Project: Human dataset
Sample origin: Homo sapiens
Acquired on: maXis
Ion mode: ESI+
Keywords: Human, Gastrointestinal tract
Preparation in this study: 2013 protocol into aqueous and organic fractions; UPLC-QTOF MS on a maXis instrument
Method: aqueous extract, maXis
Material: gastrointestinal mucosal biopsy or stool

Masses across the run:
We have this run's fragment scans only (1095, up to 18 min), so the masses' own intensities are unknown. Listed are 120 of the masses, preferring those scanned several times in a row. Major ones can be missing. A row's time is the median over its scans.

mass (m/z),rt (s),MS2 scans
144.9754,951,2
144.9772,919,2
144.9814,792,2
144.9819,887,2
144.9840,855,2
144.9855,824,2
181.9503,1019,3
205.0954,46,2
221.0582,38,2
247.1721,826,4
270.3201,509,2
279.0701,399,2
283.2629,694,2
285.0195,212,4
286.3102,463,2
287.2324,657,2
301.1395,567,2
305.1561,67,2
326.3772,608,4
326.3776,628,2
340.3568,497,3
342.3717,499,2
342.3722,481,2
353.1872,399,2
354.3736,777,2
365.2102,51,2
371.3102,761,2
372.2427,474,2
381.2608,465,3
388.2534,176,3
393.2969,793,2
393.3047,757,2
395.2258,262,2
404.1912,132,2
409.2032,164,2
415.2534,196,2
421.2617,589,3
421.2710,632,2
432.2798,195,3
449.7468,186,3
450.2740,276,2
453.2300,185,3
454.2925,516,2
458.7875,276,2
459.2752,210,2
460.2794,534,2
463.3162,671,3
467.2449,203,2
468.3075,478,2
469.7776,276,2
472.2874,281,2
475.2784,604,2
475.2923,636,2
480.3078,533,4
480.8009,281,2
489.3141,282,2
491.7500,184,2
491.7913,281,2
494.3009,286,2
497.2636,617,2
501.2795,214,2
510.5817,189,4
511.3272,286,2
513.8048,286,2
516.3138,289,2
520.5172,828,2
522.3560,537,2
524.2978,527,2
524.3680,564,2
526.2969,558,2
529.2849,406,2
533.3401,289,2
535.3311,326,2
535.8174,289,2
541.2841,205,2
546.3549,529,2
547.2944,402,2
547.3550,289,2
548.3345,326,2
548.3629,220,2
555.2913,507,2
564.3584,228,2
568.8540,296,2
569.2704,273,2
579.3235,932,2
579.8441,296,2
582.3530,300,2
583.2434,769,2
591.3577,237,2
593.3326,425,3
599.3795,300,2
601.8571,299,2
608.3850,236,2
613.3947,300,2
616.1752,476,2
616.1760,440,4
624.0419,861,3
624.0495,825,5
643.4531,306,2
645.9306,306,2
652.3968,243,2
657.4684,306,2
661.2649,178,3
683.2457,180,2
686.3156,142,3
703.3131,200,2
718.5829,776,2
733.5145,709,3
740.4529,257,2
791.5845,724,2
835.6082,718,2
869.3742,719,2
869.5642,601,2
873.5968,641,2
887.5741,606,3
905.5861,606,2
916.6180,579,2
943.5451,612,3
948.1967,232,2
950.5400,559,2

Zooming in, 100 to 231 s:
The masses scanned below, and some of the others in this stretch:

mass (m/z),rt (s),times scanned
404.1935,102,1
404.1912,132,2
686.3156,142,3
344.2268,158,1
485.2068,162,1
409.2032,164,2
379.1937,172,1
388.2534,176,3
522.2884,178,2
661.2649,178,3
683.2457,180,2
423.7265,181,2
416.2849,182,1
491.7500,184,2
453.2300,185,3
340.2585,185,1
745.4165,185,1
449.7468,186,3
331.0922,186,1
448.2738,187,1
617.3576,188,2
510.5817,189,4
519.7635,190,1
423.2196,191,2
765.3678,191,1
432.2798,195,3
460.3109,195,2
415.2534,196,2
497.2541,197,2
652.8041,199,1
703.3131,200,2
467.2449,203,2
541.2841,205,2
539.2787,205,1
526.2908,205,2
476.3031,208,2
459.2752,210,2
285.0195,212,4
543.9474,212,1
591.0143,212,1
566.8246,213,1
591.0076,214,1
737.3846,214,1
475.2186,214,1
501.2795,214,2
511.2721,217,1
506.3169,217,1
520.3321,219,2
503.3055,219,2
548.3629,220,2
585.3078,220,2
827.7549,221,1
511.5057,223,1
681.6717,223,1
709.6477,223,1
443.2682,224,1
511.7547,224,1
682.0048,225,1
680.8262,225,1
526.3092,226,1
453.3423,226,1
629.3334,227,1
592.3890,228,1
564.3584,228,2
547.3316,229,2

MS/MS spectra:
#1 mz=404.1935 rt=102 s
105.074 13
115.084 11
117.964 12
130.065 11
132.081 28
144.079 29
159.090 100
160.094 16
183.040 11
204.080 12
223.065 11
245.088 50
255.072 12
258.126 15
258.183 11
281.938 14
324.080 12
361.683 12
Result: Ion formula probably C19H26N5O5+. A better scan would help confirm this.
Fragment ions: 130.065: C9H8N+ | 132.081: C9H10N+ | 144.079: C10H10N+ | 159.090: C10H11N2+ | 183.040: C7H7N2O4+ | 204.080: C15H10N+ | 245.088: C8H13N4O5+ | 255.072: C9H11N4O5+
Structure candidates for C19H25N5O5 [M+H]+, most likely first: CC(N)C(=O)NC(C)C(=O)NC(Cc1c[nH]c2ccccc12)C(=O)NCC(=O)O (in silico) 0.10 | not listed 0.90

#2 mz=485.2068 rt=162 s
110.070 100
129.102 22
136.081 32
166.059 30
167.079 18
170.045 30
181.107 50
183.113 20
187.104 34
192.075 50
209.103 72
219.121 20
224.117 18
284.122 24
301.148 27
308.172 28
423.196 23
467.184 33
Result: Formula: undetermined. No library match.

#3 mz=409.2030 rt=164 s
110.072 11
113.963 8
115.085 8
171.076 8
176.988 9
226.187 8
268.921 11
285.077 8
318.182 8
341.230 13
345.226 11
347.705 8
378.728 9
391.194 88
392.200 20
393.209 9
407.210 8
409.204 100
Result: Losses from the precursor: H2O to 391.194. Small ions: 115.085 C5H11N2O+. Formula: undetermined. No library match.

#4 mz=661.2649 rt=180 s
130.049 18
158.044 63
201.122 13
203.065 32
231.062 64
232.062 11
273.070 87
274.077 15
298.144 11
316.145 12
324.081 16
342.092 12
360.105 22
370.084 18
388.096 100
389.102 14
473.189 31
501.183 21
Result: Ion formula probably C26H41N6O14+.
Fragment ions: 130.049: C5H8NO3+ | 158.044: C6H8NO4+ | 201.122: C9H17N2O3+ | 298.144: C18H20NO3+

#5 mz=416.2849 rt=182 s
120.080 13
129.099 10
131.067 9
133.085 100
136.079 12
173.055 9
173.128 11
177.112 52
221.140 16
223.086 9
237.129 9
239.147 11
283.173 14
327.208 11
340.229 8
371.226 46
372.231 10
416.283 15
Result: Losses from the precursor: C2H7N to 371.226. Small ions: 120.080 C8H10N+. Formula: undetermined. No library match.

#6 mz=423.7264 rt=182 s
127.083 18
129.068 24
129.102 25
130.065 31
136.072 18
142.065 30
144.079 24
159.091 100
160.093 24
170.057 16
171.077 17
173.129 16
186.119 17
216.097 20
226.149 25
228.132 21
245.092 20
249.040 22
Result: Small ions: 142.065 C10H8N+, 130.065 C9H8N+. Formula: undetermined. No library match.

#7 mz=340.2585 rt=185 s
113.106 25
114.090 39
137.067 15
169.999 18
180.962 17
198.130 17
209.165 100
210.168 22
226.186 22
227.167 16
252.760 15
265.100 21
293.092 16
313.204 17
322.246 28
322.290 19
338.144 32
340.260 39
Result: Ion formula probably C18H34N3O3+. A better scan would help confirm this. Much of the strong signal is not assigned to this ion.

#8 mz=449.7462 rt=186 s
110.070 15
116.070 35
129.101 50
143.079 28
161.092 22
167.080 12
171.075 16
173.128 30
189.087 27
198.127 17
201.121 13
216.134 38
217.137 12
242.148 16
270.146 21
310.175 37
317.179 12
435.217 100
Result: Small ions: 116.070 C5H10NO2+. Formula: undetermined. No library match.

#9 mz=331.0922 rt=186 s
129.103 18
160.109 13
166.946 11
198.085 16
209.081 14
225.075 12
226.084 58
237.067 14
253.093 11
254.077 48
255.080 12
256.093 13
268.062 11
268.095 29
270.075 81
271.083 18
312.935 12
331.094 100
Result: [M+H]+ of C16H14N2O6; best candidate, uncertain: COC(=O)c1c(C)nc(C)c(C(=O)O)c1-c1ccccc1[N+](=O)[O-].

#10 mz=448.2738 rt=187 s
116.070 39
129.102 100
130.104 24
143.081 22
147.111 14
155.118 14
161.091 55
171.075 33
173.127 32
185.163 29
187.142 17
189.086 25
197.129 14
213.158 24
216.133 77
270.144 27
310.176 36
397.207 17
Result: Small ions: 147.111 C6H15N2O2+, 116.070 C5H10NO2+. Formula: undetermined. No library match.

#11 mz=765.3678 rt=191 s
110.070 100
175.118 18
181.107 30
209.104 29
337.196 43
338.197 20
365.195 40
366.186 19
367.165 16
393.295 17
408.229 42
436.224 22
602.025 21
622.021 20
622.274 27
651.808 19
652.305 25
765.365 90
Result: Formula: undetermined. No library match.

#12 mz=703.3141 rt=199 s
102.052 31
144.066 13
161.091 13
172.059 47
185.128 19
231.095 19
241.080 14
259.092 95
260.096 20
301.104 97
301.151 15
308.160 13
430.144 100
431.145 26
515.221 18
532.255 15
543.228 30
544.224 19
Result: Ion formula probably C29H47N6O14+.
Fragment ions: 144.066: C6H10NO3+ | 161.091: C6H13N2O3+ | 172.059: C7H10NO4+ | 185.128: C9H17N2O2+ | 241.080: C10H13N2O5+ | 308.160: C15H22N3O4+
Structure candidates for C29H46N6O14 [M+H]+, most likely first: CC(=O)NC(CCC(=O)NC(CCC(=O)NC(CCC(=O)NC(CCC(=O)NCCCCC(N)C(C)=O)C(=O)O)C(=O)O)C(=O)O)C(=O)O 0.20 | CCCCCNC(=O)CNC(=O)CCC(NC(=O)CCC(NC(=O)CCC(NC(=O)CCC(NC(C)=O)C(=O)O)C(=O)O)C(=O)O)C(=O)O 0.04 | not listed 0.76

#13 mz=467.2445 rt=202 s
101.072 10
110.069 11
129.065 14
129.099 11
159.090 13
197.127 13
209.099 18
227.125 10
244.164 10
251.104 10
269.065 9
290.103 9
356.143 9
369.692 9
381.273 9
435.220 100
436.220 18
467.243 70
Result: Losses from the precursor: CH4O to 435.220. Small ions: 101.072 C4H9N2O+. Formula: undetermined. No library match.

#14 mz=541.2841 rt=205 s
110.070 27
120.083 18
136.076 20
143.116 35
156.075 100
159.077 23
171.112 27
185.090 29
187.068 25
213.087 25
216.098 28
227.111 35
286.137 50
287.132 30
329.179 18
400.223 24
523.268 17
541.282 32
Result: Formula: undetermined. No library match.

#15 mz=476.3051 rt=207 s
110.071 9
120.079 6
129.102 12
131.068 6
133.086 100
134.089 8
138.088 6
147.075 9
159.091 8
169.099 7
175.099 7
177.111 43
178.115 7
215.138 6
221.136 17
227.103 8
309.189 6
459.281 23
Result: [M+NH4]+ of C20H42O11, probably decaethylene glycol, OCCOCCOCCOCCOCCOCCOCCOCCOCCOCCO. A better scan would help confirm this.
Fragment ions: 133.086: C6H13O3+ from *CCOCCOCCO | 177.111: C8H17O4+ from *CCOCCOCCOCCO | 221.136: C10H21O5+ from *CCOCCOCCOCCOCCO | 459.281: C20H43O11+
Structure candidates for C20H42O11 [M+NH4]+, most likely first: decaethylene glycol, OCCOCCOCCOCCOCCOCCOCCOCCOCCOCCO 0.78 | not listed 0.22

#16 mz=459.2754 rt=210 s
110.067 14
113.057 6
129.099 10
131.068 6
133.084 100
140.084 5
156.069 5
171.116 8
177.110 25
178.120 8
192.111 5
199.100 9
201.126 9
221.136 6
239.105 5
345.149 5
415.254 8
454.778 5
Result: Comes out with scan 15, and the two masses fit one molecule, C20H42O11, as [M+NH4]+ there and [M+H]+ here. That would make the ion C20H43O11+.

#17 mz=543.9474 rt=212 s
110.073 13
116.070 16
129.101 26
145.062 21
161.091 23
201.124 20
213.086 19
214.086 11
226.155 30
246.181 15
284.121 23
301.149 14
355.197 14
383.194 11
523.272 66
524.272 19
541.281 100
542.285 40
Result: Small ions: 116.070 C5H10NO2+. Formula: undetermined. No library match.

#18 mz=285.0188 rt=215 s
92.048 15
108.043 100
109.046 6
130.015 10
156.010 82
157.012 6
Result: [M+H]+ of C10H9ClN4O2S, probably Sulfachloropyridazine, Nc1ccc(S(=O)(=O)Nc2ccc(Cl)nn2)cc1.
Fragment ions: 92.048: C6H6N+ from *c1ccc(N)cc1 | 108.043: C6H6NO+
Structure candidates for C10H9ClN4O2S [M+H]+, most likely first: Sulfachloropyridazine, Nc1ccc(S(=O)(=O)Nc2ccc(Cl)nn2)cc1 0.78 | Sulfaclozine, Nc1ccc(S(=O)(=O)Nc2cncc(Cl)n2)cc1 0.04 | not listed 0.18

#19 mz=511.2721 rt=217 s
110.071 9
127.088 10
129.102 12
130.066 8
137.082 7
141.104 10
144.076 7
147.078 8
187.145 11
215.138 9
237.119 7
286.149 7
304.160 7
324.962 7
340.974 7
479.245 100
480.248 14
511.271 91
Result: Losses from the precursor: CH4O to 479.245. Small ions: 144.076 C5H10N3O2+, 130.066 C9H8N+. Formula: undetermined. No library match.

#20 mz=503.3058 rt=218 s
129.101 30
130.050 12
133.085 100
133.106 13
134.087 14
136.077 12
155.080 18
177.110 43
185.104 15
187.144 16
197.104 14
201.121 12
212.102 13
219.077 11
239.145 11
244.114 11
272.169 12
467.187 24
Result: Small ions: 130.050 C5H8NO3+. Formula: undetermined. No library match.

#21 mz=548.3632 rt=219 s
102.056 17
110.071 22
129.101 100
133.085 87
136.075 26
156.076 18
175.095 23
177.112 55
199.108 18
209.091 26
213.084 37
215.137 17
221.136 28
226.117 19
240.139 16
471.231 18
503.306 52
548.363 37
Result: Losses from the precursor: C2H7N to 503.306. Small ions: 102.056 C4H8NO2+. Formula: undetermined. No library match.

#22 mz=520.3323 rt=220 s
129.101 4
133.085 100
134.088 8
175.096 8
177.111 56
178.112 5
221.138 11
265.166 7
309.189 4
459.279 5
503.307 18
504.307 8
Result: [M+NH4]+ of C22H46O12, probably undecaethylene glycol, OCCOCCOCCOCCOCCOCCOCCOCCOCCOCCOCCO. Likely class: Organooxygen compounds. A better scan would help confirm this.
Fragment ions: 133.085: C6H13O3+ from *CCOCCOCCO | 175.096: C8H15O4+ | 177.111: C8H17O4+ from *CCOCCOCCOCCO | 221.138: C10H21O5+ from *CCOCCOCCOCCOCCO | 459.279: C20H43O11+ from *OCCOCCOCCOCCOCCOCCOCCOCCOCCOCCO | 503.307: C22H47O12+
Structure candidates for C22H46O12 [M+NH4]+, most likely first: undecaethylene glycol, OCCOCCOCCOCCOCCOCCOCCOCCOCCOCCOCCO 0.78 | not listed 0.22

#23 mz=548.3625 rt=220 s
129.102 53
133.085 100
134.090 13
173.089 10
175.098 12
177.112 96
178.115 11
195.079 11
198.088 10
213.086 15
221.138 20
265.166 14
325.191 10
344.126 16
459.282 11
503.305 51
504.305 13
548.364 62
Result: Losses from the precursor: C2H7N to 503.305. Formula: undetermined. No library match.

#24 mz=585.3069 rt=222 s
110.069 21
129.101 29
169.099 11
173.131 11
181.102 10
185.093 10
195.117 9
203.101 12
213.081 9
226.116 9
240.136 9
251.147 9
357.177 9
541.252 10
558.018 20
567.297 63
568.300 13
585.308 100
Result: Losses from the precursor: H2O to 567.297. Formula: undetermined. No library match.

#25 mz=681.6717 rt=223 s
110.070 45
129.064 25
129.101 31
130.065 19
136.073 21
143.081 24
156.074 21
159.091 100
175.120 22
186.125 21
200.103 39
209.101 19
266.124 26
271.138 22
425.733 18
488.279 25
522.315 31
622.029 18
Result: Small ions: 130.065 C9H8N+. Formula: undetermined. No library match.

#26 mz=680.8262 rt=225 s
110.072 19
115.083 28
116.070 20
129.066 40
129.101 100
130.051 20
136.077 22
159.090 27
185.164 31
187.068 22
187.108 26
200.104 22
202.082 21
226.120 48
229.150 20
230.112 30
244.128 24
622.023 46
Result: Small ions: 136.077 C8H10NO+, 116.070 C5H10NO2+. Formula: undetermined. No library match.

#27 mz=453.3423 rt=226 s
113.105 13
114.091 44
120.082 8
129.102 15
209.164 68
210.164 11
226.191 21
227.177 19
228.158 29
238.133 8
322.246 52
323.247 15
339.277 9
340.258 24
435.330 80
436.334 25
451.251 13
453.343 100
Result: Ion formula probably C24H45N4O4+.
Fragment ions: 114.091: C6H12NO+ | 120.082: C8H10N+ | 129.102: C6H13N2O+ | 209.164: C12H21N2O+ | 226.191: C12H24N3O+ | 227.177: C12H23N2O2+ | 228.158: C12H22NO3+ | 238.133: C15H16N3+ | 322.246: C18H32N3O2+ | 340.258: C18H34N3O3+ | 435.330: C24H43N4O3+ | 453.343: precursor

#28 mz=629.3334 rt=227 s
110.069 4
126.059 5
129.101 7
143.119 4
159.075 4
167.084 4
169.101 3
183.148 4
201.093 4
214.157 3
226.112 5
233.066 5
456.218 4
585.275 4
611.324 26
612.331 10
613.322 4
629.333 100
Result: Losses from the precursor: H2O to 611.324. Small ions: 169.101 C13H13+. Formula: undetermined. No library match.

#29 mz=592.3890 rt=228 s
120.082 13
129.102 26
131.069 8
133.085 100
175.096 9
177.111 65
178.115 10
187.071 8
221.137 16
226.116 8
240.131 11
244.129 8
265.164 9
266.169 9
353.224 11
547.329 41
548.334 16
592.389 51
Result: Tentatively OCCOCCOCCOCCOCCOCCCCOCCOCCOCCOCCOCCOCCO or a related isomer (C26H54O13, [M+NH4]+). Likely class: Organooxygen compounds.
Fragment ions: 131.069: C6H11O3+ | 133.085: C6H13O3+ | 175.096: C8H15O4+ | 177.111: C8H17O4+ | 221.137: C10H21O5+ | 265.164: C12H25O6+ | 547.329: C24H51O13+ | 592.389: precursor
Structure candidates for C26H54O13 [M+NH4]+, most likely first: OCCOCCOCCOCCOCCOCCCCOCCOCCOCCOCCOCCOCCO 0.40 | not listed 0.60

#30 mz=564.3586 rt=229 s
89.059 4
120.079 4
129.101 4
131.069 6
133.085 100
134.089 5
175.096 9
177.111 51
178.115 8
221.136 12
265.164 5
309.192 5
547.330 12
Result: [M+NH4]+ of C24H50O13, probably dodecaethylene glycol, OCCOCCOCCOCCOCCOCCOCCOCCOCCOCCOCCOCCO.
Fragment ions: 89.059: C4H9O2+ from *CCOCCO | 131.069: C6H11O3+ | 133.085: C6H13O3+ from *CCOCCOCCO | 175.096: C8H15O4+ | 177.111: C8H17O4+ from *CCOCCOCCOCCO | 221.136: C10H21O5+ from *CCOCCOCCOCCOCCO | 265.164: C12H25O6+ from *CCOCCOCCOCCOCCOCCO | 309.192: C14H29O7+ from *CCOCCOCCOCCOCCOCCOCCO | 547.330: C24H51O13+
Structure candidates for C24H50O13 [M+NH4]+, most likely first: dodecaethylene glycol, OCCOCCOCCOCCOCCOCCOCCOCCOCCOCCOCCOCCO 0.80 | not listed 0.20

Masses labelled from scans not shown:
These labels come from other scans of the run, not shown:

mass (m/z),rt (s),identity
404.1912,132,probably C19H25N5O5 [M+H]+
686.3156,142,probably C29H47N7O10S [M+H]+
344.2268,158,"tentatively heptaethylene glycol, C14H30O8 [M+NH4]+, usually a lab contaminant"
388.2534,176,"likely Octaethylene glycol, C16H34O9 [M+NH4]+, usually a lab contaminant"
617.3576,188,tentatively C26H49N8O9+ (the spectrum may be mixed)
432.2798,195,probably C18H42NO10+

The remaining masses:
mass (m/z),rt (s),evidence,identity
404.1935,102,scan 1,tentatively C19H26N5O5+
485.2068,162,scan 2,no label
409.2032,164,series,"probably a PEG-type polymer or detergent, one of a series with steps of C2H4O"
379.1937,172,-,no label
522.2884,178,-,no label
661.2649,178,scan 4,tentatively C26H41N6O14+
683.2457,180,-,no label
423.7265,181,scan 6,no label
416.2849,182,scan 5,no label
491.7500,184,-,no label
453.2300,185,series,"probably a PEG-type polymer or detergent, one of a series with steps of C2H4O"
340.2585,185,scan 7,tentatively C18H34N3O3+ (the spectrum may be mixed)
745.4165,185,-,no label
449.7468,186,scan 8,no label
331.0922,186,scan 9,"tentatively COC(=O)c1c(C)nc(C)c(C(=O)O)c1-c1ccccc1[N+](=O)[O-], C16H14N2O6 [M+H]+"
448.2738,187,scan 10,no label
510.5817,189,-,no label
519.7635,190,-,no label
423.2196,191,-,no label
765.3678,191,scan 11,no label
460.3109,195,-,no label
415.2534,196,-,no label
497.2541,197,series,"probably a PEG-type polymer or detergent, one of a series with steps of C2H4O"
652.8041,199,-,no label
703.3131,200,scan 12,tentatively C29H47N6O14+
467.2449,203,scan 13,no label
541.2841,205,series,"probably a PEG-type polymer or detergent, one of a series with steps of C2H4O"
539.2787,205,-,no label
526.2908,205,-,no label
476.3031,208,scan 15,"likely decaethylene glycol, C20H42O11 [M+NH4]+, usually a lab contaminant"
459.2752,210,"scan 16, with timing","probably [M+H]+ of the molecule that gives 476.3031 (likely decaethylene glycol), usually a lab contaminant"
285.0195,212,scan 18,"likely Sulfachloropyridazine, C10H9ClN4O2S [M+H]+, often an added standard"
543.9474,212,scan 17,no label
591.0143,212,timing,"probably [2M+Na]+ of the molecule that gives 285.0195 (likely Sulfachloropyridazine), often an added standard"
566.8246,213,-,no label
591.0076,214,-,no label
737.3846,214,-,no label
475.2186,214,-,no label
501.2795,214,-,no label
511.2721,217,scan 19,no label
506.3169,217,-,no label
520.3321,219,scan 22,"likely undecaethylene glycol, C22H46O12 [M+NH4]+, usually a lab contaminant"
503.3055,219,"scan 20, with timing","probably [M+H]+ of the molecule that gives 520.3321 (likely undecaethylene glycol), usually a lab contaminant"
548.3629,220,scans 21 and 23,no label
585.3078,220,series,"probably a PEG-type polymer or detergent, one of a series with steps of C2H4O"
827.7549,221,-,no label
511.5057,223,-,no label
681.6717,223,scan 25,no label
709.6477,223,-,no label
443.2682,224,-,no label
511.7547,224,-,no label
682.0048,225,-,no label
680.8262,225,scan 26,no label
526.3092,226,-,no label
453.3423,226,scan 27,tentatively C24H45N4O4+
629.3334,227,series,"probably a PEG-type polymer or detergent, one of a series with steps of C2H4O"
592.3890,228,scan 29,"tentatively OCCOCCOCCOCCOCCOCCCCOCCOCCOCCOCCOCCOCCO or an isomer, C26H54O13 [M+NH4]+, usually a lab contaminant"
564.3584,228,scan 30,"likely dodecaethylene glycol, C24H50O13 [M+NH4]+, usually a lab contaminant"
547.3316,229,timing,"probably [M+H]+ of the molecule that gives 564.3584 (likely dodecaethylene glycol), usually a lab contaminant"

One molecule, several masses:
- At 208 s, 2 masses probably come from one molecule, likely decaethylene glycol (C20H42O11), usually a lab contaminant: 476.3031 [M+NH4]+ and 459.2752 [M+H]+.
- At 212 s, 2 masses probably come from one molecule, likely Sulfachloropyridazine (C10H9ClN4O2S), often an added standard: 285.0195 [M+H]+ and 591.0143 [2M+Na]+.
- At 219 s, 2 masses probably come from one molecule, likely undecaethylene glycol (C22H46O12), usually a lab contaminant: 520.3321 [M+NH4]+ and 503.3055 [M+H]+.
- At 228 s, 2 masses probably come from one molecule, likely dodecaethylene glycol (C24H50O13), usually a lab contaminant: 564.3584 [M+NH4]+ and 547.3316 [M+H]+.